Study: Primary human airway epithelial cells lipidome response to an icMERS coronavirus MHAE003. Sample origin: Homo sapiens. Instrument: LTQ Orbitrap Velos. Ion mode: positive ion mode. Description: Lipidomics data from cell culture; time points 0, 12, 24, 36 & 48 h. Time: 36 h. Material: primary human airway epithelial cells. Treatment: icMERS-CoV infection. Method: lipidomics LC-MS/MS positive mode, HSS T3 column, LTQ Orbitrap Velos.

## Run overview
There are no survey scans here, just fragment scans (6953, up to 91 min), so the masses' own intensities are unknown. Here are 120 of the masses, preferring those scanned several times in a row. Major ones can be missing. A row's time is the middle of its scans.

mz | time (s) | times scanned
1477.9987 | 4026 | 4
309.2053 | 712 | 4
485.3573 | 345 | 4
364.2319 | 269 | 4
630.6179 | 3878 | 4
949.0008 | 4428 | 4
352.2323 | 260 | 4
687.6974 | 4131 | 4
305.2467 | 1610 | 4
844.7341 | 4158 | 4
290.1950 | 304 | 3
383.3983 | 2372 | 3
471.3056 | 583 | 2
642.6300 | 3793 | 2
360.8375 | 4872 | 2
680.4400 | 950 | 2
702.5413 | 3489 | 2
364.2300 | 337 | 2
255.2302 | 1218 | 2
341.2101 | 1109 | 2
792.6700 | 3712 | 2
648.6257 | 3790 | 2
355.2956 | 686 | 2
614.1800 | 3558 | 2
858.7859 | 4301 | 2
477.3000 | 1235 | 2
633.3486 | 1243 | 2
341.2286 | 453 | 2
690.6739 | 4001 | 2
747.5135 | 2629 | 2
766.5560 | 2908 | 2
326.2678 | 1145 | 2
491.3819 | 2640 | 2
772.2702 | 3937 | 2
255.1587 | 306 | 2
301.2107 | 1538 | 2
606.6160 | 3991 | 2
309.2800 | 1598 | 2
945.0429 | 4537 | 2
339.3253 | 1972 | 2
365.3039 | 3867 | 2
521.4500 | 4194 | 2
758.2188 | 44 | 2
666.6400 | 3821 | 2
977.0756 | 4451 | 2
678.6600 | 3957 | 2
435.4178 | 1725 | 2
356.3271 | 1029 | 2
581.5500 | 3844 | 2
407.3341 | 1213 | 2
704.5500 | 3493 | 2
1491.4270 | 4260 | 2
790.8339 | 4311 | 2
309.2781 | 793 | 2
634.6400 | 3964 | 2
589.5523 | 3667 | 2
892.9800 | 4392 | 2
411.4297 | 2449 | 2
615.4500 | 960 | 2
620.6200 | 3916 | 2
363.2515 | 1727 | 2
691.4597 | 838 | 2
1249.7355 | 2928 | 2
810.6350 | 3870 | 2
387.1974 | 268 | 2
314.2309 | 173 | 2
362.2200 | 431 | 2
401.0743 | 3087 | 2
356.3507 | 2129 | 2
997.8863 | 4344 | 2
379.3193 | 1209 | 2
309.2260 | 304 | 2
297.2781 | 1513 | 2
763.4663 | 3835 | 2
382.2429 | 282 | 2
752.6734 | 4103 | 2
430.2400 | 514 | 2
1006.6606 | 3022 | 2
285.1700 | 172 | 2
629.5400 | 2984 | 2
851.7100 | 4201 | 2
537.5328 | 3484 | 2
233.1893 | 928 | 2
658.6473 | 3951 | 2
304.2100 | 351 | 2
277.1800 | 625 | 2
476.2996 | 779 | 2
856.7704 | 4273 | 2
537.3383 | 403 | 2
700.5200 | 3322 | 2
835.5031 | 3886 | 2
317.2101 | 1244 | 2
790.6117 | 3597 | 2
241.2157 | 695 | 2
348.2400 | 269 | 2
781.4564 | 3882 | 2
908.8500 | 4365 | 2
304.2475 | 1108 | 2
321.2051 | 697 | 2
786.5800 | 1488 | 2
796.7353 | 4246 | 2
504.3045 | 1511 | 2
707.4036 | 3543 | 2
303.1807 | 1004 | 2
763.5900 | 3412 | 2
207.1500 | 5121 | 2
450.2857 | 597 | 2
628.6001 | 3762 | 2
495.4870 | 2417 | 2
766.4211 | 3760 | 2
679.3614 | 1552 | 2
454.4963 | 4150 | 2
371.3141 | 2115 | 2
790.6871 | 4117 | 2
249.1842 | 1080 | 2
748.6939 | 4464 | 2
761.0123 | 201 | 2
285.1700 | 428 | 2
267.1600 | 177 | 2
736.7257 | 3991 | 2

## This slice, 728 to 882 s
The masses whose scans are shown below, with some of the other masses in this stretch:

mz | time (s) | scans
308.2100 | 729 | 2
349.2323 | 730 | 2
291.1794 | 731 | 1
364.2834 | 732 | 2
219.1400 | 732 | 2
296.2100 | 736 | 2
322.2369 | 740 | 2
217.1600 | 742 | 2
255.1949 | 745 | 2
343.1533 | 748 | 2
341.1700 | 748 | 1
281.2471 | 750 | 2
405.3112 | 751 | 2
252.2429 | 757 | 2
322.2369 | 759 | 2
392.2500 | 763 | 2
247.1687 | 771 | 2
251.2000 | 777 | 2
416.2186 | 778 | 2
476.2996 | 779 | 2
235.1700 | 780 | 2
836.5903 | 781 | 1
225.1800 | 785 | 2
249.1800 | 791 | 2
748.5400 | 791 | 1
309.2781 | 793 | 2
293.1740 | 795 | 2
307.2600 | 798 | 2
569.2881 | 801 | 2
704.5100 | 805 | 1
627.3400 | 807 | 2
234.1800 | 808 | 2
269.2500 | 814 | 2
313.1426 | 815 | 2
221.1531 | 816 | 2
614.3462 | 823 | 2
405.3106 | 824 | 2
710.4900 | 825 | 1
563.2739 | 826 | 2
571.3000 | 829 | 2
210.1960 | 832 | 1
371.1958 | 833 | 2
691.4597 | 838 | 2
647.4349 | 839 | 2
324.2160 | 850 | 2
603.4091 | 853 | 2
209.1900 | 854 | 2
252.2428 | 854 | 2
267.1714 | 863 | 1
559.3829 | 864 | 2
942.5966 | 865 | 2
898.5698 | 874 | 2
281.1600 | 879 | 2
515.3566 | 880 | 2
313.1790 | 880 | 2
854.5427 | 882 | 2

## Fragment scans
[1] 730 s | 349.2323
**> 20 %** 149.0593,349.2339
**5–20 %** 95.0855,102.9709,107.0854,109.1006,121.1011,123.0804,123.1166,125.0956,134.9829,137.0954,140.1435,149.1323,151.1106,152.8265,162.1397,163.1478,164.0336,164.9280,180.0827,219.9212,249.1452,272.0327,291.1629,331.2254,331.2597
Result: Formula candidates: C16H33N2O6+ 0.48. Fragments with one fitting formula: 163.1478 C12H19+, 149.1323 C11H17+, 140.1435 C9H18N+, 125.0956 C8H13O+, 123.1166 C9H15+, 123.0804 C8H11O+, 121.1011 C9H13+, 109.1006 C8H13+, 107.0854 C8H11+, 95.0855 C7H11+.

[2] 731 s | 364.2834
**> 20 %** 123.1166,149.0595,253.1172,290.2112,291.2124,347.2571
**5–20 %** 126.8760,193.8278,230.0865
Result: Tentative composition C22H38NO3+. Estimated probability 0.74.
Peaks: 123.1166: C9H15+ | 149.0595: C9H9O2+ | 290.2112: C18H28NO2+ (C4H10O lost) | 347.2571: C22H35O3+ (NH3 lost)

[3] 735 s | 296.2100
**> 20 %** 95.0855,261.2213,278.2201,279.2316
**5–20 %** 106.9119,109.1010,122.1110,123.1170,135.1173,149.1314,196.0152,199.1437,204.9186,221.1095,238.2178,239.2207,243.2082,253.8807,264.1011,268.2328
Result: Fragments with one fitting formula: 149.1314 C11H17+, 135.1173 C10H15+, 123.1170 C9H15+, 109.1010 C8H13+, 95.0855 C7H11+.

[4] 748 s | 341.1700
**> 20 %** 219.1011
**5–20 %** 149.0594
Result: Tentative composition C16H25N2O6+. Estimated probability 0.61.
Peaks: 149.0594: C9H9O2+ | 219.1011: C13H15O3+

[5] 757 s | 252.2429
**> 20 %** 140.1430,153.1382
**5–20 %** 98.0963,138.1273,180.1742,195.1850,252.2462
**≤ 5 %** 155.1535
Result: Ion C15H30N3+, likely [M+H]+ of C15H29N3; structure open. Estimated probability 0.98.
Peaks: 98.0963: C6H12N+ | 138.1273: C9H16N+ | 140.1430: C9H18N+ | 153.1382: C9H17N2+ (C6H13N lost) | 180.1742: C12H22N+ (C3H8N2 lost) | 195.1850: C12H23N2+ (C3H7N lost)

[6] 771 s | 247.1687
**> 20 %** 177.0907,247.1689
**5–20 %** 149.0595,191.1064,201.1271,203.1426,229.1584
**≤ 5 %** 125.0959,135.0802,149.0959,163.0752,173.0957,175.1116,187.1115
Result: Composition C16H23O2+; not identified further. Estimated probability 1.00.
Peaks: 125.0959: C8H13O+ | 149.0595: C9H9O2+ (C7H14 lost) | 149.0959: C10H13O+ (C6H10O lost) | 173.0957: C12H13O+ (C4H10O lost) | 175.1116: C12H15O+ (C4H8O lost) | 177.0907: C11H13O2+ (C5H10 lost) | 191.1064: C12H15O2+ (C4H8 lost) | 201.1271: C14H17O+ (C2H6O lost) | 203.1426: C14H19O+ (C2H4O lost) | 229.1584: C16H21O+ (H2O lost) | 247.1689: C16H23O2+ precursor

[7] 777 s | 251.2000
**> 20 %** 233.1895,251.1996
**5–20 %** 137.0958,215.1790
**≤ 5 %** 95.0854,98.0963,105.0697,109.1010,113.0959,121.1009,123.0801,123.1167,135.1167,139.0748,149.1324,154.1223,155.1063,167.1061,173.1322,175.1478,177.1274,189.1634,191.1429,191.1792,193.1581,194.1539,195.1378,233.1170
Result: Ion C16H27O2+, likely [M+H]+ of C16H26O2; structure open. Estimated probability 0.76.
Peaks: 95.0854: C7H11+ | 109.1010: C8H13+ | 113.0959: C7H13O+ | 121.1009: C9H13+ | 123.0801: C8H11O+ | 123.1167: C9H15+ | 137.0958: C9H13O+ | 149.1324: C11H17+ | 155.1063: C9H15O2+ (C7H12 lost) | 173.1322: C13H17+ | 175.1478: C13H19+ (C3H8O2 lost) | 177.1274: C12H17O+ (C4H10O lost) | 189.1634: C14H21+ (C2H6O2 lost) | 191.1429: C13H19O+ (C3H8O lost) | 191.1792: C14H23+ (C2H4O2 lost) | 195.1378: C12H19O2+ (C4H8 lost) | 215.1790: C16H23+ (2 H2O lost) | 233.1895: C16H25O+ (H2O lost) | 251.1996: C16H27O2+ precursor

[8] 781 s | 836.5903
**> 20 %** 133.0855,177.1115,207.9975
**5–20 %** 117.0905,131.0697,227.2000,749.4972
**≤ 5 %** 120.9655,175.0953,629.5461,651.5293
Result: Tentatively CCCCCCCCCCOCCOCCOCCOCCOCCOCCOCCOCCOCCOCCOCCOCCOCCOCCOCCO or a related isomer (C40H82O16, [M+NH4]+). Estimated probability 0.53. Class: Organooxygen compounds.
Peaks: 117.0905: C6H13O2+ | 131.0697: C6H11O3+ | 133.0855: C6H13O3+ | 175.0953: C8H15O4+ | 177.1115: C8H17O4+ | 227.2000: C14H27O2+

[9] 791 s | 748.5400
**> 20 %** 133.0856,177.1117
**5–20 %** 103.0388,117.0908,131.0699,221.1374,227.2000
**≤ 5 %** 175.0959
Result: Tentatively CCCCCCCCCCOCCOCCOCCOCCOCCOCCOCCOCCOCCOCCOCCOCCOCCO or a related isomer (C36H74O14, [M+NH4]+). Estimated probability 0.64. Class: Organooxygen compounds.
Peaks: 103.0388: C4H7O3+ | 117.0908: C6H13O2+ | 131.0699: C6H11O3+ | 133.0856: C6H13O3+ | 177.1117: C8H17O4+ | 221.1374: C10H21O5+ | 227.2000: C14H27O2+

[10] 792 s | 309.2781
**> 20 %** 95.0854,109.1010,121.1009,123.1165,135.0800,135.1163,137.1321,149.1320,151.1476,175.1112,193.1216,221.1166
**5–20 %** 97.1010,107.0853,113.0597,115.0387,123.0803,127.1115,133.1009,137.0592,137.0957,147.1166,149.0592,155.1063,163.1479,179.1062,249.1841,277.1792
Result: Ion C20H37O2+, likely [M+H]+ of C20H36O2; structure open. Estimated probability 0.91.
Peaks: 95.0854: C7H11+ | 97.1010: C7H13+ | 107.0853: C8H11+ | 109.1010: C8H13+ | 113.0597: C6H9O2+ | 121.1009: C9H13+ | 123.0803: C8H11O+ | 123.1165: C9H15+ | 127.1115: C8H15O+ | 133.1009: C10H13+ | 135.0800: C9H11O+ | 135.1163: C10H15+ | 137.0957: C9H13O+ | 137.1321: C10H17+ | 147.1166: C11H15+ | 149.1320: C11H17+ | 151.1476: C11H19+ | 155.1063: C9H15O2+ | 163.1479: C12H19+

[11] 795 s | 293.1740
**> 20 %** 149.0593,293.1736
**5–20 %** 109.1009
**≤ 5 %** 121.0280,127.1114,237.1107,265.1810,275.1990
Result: Composition C17H25O4+; not identified further. Estimated probability 1.00.
Peaks: 109.1009: C8H13+ | 121.0280: C7H5O2+ | 149.0593: C9H9O2+ | 237.1107: C13H17O4+ (C4H8 lost) | 293.1736: C17H25O4+ precursor

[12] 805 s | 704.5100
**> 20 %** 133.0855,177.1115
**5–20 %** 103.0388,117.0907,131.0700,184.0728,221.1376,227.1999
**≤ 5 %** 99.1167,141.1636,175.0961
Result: Tentatively CCCCCCCCCCOCCOCCOCCOCCOCCOCCOCCOCCOCCOCCOCCOCCO or a related isomer (C34H70O13, [M+NH4]+). Estimated probability 0.54. Class: Organooxygen compounds.
Peaks: 103.0388: C4H7O3+ | 117.0907: C6H13O2+ | 131.0700: C6H11O3+ | 133.0855: C6H13O3+ | 177.1115: C8H17O4+ | 221.1376: C10H21O5+ | 227.1999: C14H27O2+

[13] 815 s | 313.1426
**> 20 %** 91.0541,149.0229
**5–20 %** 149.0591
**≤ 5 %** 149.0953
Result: Ion C19H21O4+, likely [M+H]+ of C19H20O4; structure open. Estimated probability 0.89. Class: Benzene and substituted derivatives.
Peaks: 91.0541: C7H7+ | 149.0229: C8H5O3+ | 149.0591: C9H9O2+ | 149.0953: C10H13O+

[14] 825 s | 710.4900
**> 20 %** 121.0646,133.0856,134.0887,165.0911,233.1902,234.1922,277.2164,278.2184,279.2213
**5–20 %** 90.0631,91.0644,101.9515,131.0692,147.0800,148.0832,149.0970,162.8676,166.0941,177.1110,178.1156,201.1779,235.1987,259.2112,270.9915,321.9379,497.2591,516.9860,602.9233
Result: Fragments with one fitting formula: 165.0911 C10H13O2+, 133.0856 C6H13O3+, 121.0646 C8H9O+. Commonly read as 133.0856 (polyethylene glycol unit), though other structures fit.

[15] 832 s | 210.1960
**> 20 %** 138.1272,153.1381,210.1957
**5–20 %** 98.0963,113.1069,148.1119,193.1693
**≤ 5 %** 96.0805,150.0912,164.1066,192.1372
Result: Ion C12H24N3+, likely [M+H]+ of C12H23N3; structure open. Estimated probability 0.85.
Peaks: 98.0963: C6H12N+ | 113.1069: C6H13N2+ (C6H11N lost) | 138.1272: C9H16N+ (C3H8N2 lost) | 153.1381: C9H17N2+ (C3H7N lost) | 193.1693: C12H21N2+ (NH3 lost) | 210.1957: C12H24N3+ precursor

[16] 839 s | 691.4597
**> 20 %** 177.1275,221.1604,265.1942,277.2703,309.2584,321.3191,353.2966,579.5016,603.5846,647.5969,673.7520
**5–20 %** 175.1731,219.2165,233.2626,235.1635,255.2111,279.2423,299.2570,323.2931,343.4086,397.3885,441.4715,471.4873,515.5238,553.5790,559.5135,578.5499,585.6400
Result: Composition C36H67O12+; not identified further. This scan alone may not settle the call. Much of the strong signal is not assigned to this ion.

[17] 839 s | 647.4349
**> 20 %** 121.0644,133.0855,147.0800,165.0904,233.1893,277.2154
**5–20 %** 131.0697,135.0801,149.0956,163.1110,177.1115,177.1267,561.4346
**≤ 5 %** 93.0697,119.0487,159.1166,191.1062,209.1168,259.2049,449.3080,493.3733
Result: Ion C34H63O11+, likely [M+H]+ of C34H62O11; structure open. Estimated probability 0.95.
Peaks: 119.0487: C8H7O+ | 121.0644: C8H9O+ | 131.0697: C6H11O3+ | 133.0855: C6H13O3+ | 135.0801: C9H11O+ | 147.0800: C10H11O+ | 149.0956: C10H13O+ | 163.1110: C11H15O+ | 165.0904: C10H13O2+ | 177.1115: C8H17O4+ | 177.1267: C12H17O+ | 191.1062: C12H15O2+ | 233.1893: C16H25O+ | 259.2049: C18H27O+ | 277.2154: C18H29O2+ | 449.3080: C23H45O8+ | 561.4346: C31H61O8+ (C3H2O3 lost)
Candidates for C34H62O11 [M+H]+, with the chance of each: 0.45 Oxtoxynol-10, CC(C)(C)CC(C)(C)c1ccc(OCCOCCOCCOCCOCCOCCOCCOCCOCCOCCO)cc1 | 0.10 CCCCCCCCc1ccc(OCCOCCOCCOCCOCCOCCOCCOCCOCCOCCO)cc1 | 0.04 CC(C)(C)CC(C)(C)c1ccccc1OCCOCCOCCOCCOCCOCCOCCOCCOCCOCCO | 0.41 none of these

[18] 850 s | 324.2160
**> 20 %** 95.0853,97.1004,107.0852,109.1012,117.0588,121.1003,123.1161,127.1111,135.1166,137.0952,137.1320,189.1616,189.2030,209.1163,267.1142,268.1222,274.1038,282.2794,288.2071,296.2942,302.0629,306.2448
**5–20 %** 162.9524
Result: Composition C18H30NO4+; not identified further. Estimated probability 0.96.
Peaks: 95.0853: C7H11+ | 97.1004: C7H13+ | 107.0852: C8H11+ | 109.1012: C8H13+ | 121.1003: C9H13+ | 123.1161: C9H15+ | 127.1111: C8H15O+ | 135.1166: C10H15+ | 137.0952: C9H13O+ | 137.1320: C10H17+ | 209.1163: C12H17O3+

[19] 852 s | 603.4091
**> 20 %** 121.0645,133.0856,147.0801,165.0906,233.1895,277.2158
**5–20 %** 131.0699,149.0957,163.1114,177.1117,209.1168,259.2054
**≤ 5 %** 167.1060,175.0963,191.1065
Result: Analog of Nonoxynol-9 (CCCCCCCCCc1ccc(OCCOCCOCCOCCOCCOCCOCCOCCOCCO)cc1); mass difference -14.0157, -CH2. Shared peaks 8, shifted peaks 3. Formula C32H58O10, [M+H]+. Most simply one CH2 fewer (demethylated form or lower homolog), position undetermined. The formula is firmer than the structure.
Peaks: 121.0645: C8H9O+ | 133.0856: C6H13O3+ | 147.0801: C10H11O+ | 165.0906: C10H13O2+ | 177.1117: C8H17O4+ | 209.1168: C12H17O3+ | 233.1895: C16H25O+ | 277.2158: C18H29O2+

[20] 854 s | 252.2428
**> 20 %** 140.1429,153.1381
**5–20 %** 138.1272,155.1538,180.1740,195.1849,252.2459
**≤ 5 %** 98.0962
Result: Ion C15H30N3+, likely [M+H]+ of C15H29N3; structure open. Estimated probability 0.98.
Peaks: 98.0962: C6H12N+ | 138.1272: C9H16N+ | 140.1429: C9H18N+ | 153.1381: C9H17N2+ (C6H13N lost) | 155.1538: C9H19N2+ (C6H11N lost) | 180.1740: C12H22N+ (C3H8N2 lost) | 195.1849: C12H23N2+ (C3H7N lost)

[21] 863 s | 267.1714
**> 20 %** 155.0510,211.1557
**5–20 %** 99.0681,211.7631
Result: Tentative composition C12H28O4P+. Much of the strong signal is not assigned to this ion.

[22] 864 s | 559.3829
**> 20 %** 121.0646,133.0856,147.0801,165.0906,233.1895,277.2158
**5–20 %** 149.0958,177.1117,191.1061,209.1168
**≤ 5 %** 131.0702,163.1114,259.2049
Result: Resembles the [M+H]+ spectrum of Nonoxynol-9 (CCCCCCCCCc1ccc(OCCOCCOCCOCCOCCOCCOCCOCCOCCO)cc1, m/z 617.4259); the precursor differs by -C3H6O. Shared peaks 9, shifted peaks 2. Formula C30H54O9, [M+H]+. The formula is firmer than the structure.
Peaks: 121.0646: C8H9O+ | 133.0856: C6H13O3+ | 147.0801: C10H11O+ | 165.0906: C10H13O2+ | 177.1117: C8H17O4+ | 209.1168: C12H17O3+ | 233.1895: C16H25O+ | 277.2158: C18H29O2+

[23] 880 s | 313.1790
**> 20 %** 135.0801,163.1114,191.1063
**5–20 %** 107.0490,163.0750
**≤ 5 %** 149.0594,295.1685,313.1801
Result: Composition C20H25O3+; not identified further. Estimated probability 1.00.
Peaks: 107.0490: C7H7O+ | 135.0801: C9H11O+ | 149.0594: C9H9O2+ | 163.0750: C10H11O2+ | 163.1114: C11H15O+ | 191.1063: C12H15O2+ | 295.1685: C20H23O2+ (H2O lost) | 313.1801: C20H25O3+ precursor

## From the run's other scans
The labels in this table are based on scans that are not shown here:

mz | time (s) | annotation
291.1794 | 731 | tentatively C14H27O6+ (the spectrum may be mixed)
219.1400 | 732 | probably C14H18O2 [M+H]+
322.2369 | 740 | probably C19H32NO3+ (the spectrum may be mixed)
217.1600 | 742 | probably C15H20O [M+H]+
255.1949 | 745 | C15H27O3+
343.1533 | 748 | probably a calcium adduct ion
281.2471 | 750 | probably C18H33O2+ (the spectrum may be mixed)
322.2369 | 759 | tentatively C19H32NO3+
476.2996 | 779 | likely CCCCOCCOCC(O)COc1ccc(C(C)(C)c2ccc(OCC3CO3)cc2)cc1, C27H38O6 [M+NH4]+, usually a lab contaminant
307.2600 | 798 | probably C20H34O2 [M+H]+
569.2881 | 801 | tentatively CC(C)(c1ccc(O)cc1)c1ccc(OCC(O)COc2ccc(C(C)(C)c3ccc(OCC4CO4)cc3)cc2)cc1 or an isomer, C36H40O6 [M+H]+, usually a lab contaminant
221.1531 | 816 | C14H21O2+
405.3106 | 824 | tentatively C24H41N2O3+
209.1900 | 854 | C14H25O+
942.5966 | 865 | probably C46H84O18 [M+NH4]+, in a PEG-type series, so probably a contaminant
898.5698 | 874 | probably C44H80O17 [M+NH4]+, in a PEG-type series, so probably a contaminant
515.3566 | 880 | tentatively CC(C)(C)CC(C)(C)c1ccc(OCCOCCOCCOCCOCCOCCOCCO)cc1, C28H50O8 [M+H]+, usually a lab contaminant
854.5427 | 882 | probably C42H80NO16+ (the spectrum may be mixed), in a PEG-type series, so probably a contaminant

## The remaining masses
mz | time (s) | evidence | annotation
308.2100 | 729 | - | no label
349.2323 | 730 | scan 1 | no label
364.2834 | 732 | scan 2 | tentatively C22H38NO3+
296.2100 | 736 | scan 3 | no label
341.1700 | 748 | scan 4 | tentatively C16H25N2O6+
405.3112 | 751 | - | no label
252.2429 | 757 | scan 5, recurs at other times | probably C15H29N3 [M+H]+ (perhaps background, or a peak's tail)
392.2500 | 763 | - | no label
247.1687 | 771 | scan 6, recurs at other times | C16H23O2+ (perhaps background, or a peak's tail)
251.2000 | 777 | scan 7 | probably C16H26O2 [M+H]+
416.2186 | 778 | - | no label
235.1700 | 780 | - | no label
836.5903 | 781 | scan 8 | tentatively CCCCCCCCCCOCCOCCOCCOCCOCCOCCOCCOCCOCCOCCOCCOCCOCCOCCOCCO or an isomer, C40H82O16 [M+NH4]+, usually a lab contaminant
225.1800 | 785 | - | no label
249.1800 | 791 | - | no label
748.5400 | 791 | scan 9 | tentatively CCCCCCCCCCOCCOCCOCCOCCOCCOCCOCCOCCOCCOCCOCCOCCOCCO or an isomer, C36H74O14 [M+NH4]+, usually a lab contaminant
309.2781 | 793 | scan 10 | probably C20H36O2 [M+H]+
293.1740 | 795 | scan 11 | C17H25O4+
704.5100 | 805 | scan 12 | tentatively CCCCCCCCCCOCCOCCOCCOCCOCCOCCOCCOCCOCCOCCOCCOCCO or an isomer, C34H70O13 [M+NH4]+, usually a lab contaminant
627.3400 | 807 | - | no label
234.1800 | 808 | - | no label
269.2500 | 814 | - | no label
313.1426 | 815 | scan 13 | probably C19H20O4 [M+H]+
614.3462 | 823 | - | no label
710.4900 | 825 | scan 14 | no label
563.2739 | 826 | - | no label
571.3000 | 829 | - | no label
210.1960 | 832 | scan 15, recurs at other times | probably C12H23N3 [M+H]+ (perhaps background, or a peak's tail)
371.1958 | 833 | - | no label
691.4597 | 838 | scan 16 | probably C36H67O12+ (the spectrum may be mixed), in a PEG-type series, so probably a contaminant
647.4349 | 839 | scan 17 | probably C34H62O11 [M+H]+, in a PEG-type series, so probably a contaminant
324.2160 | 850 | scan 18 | C18H30NO4+
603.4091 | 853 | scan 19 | probably C32H58O10 [M+H]+, in a PEG-type series, so probably a contaminant
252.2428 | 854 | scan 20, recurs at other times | probably C15H29N3 [M+H]+ (perhaps background, or a peak's tail)
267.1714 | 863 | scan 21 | tentatively C12H28O4P+ (the spectrum may be mixed)
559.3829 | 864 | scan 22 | probably C30H54O9 [M+H]+, in a PEG-type series, so probably a contaminant
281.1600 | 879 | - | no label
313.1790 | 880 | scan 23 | C20H25O3+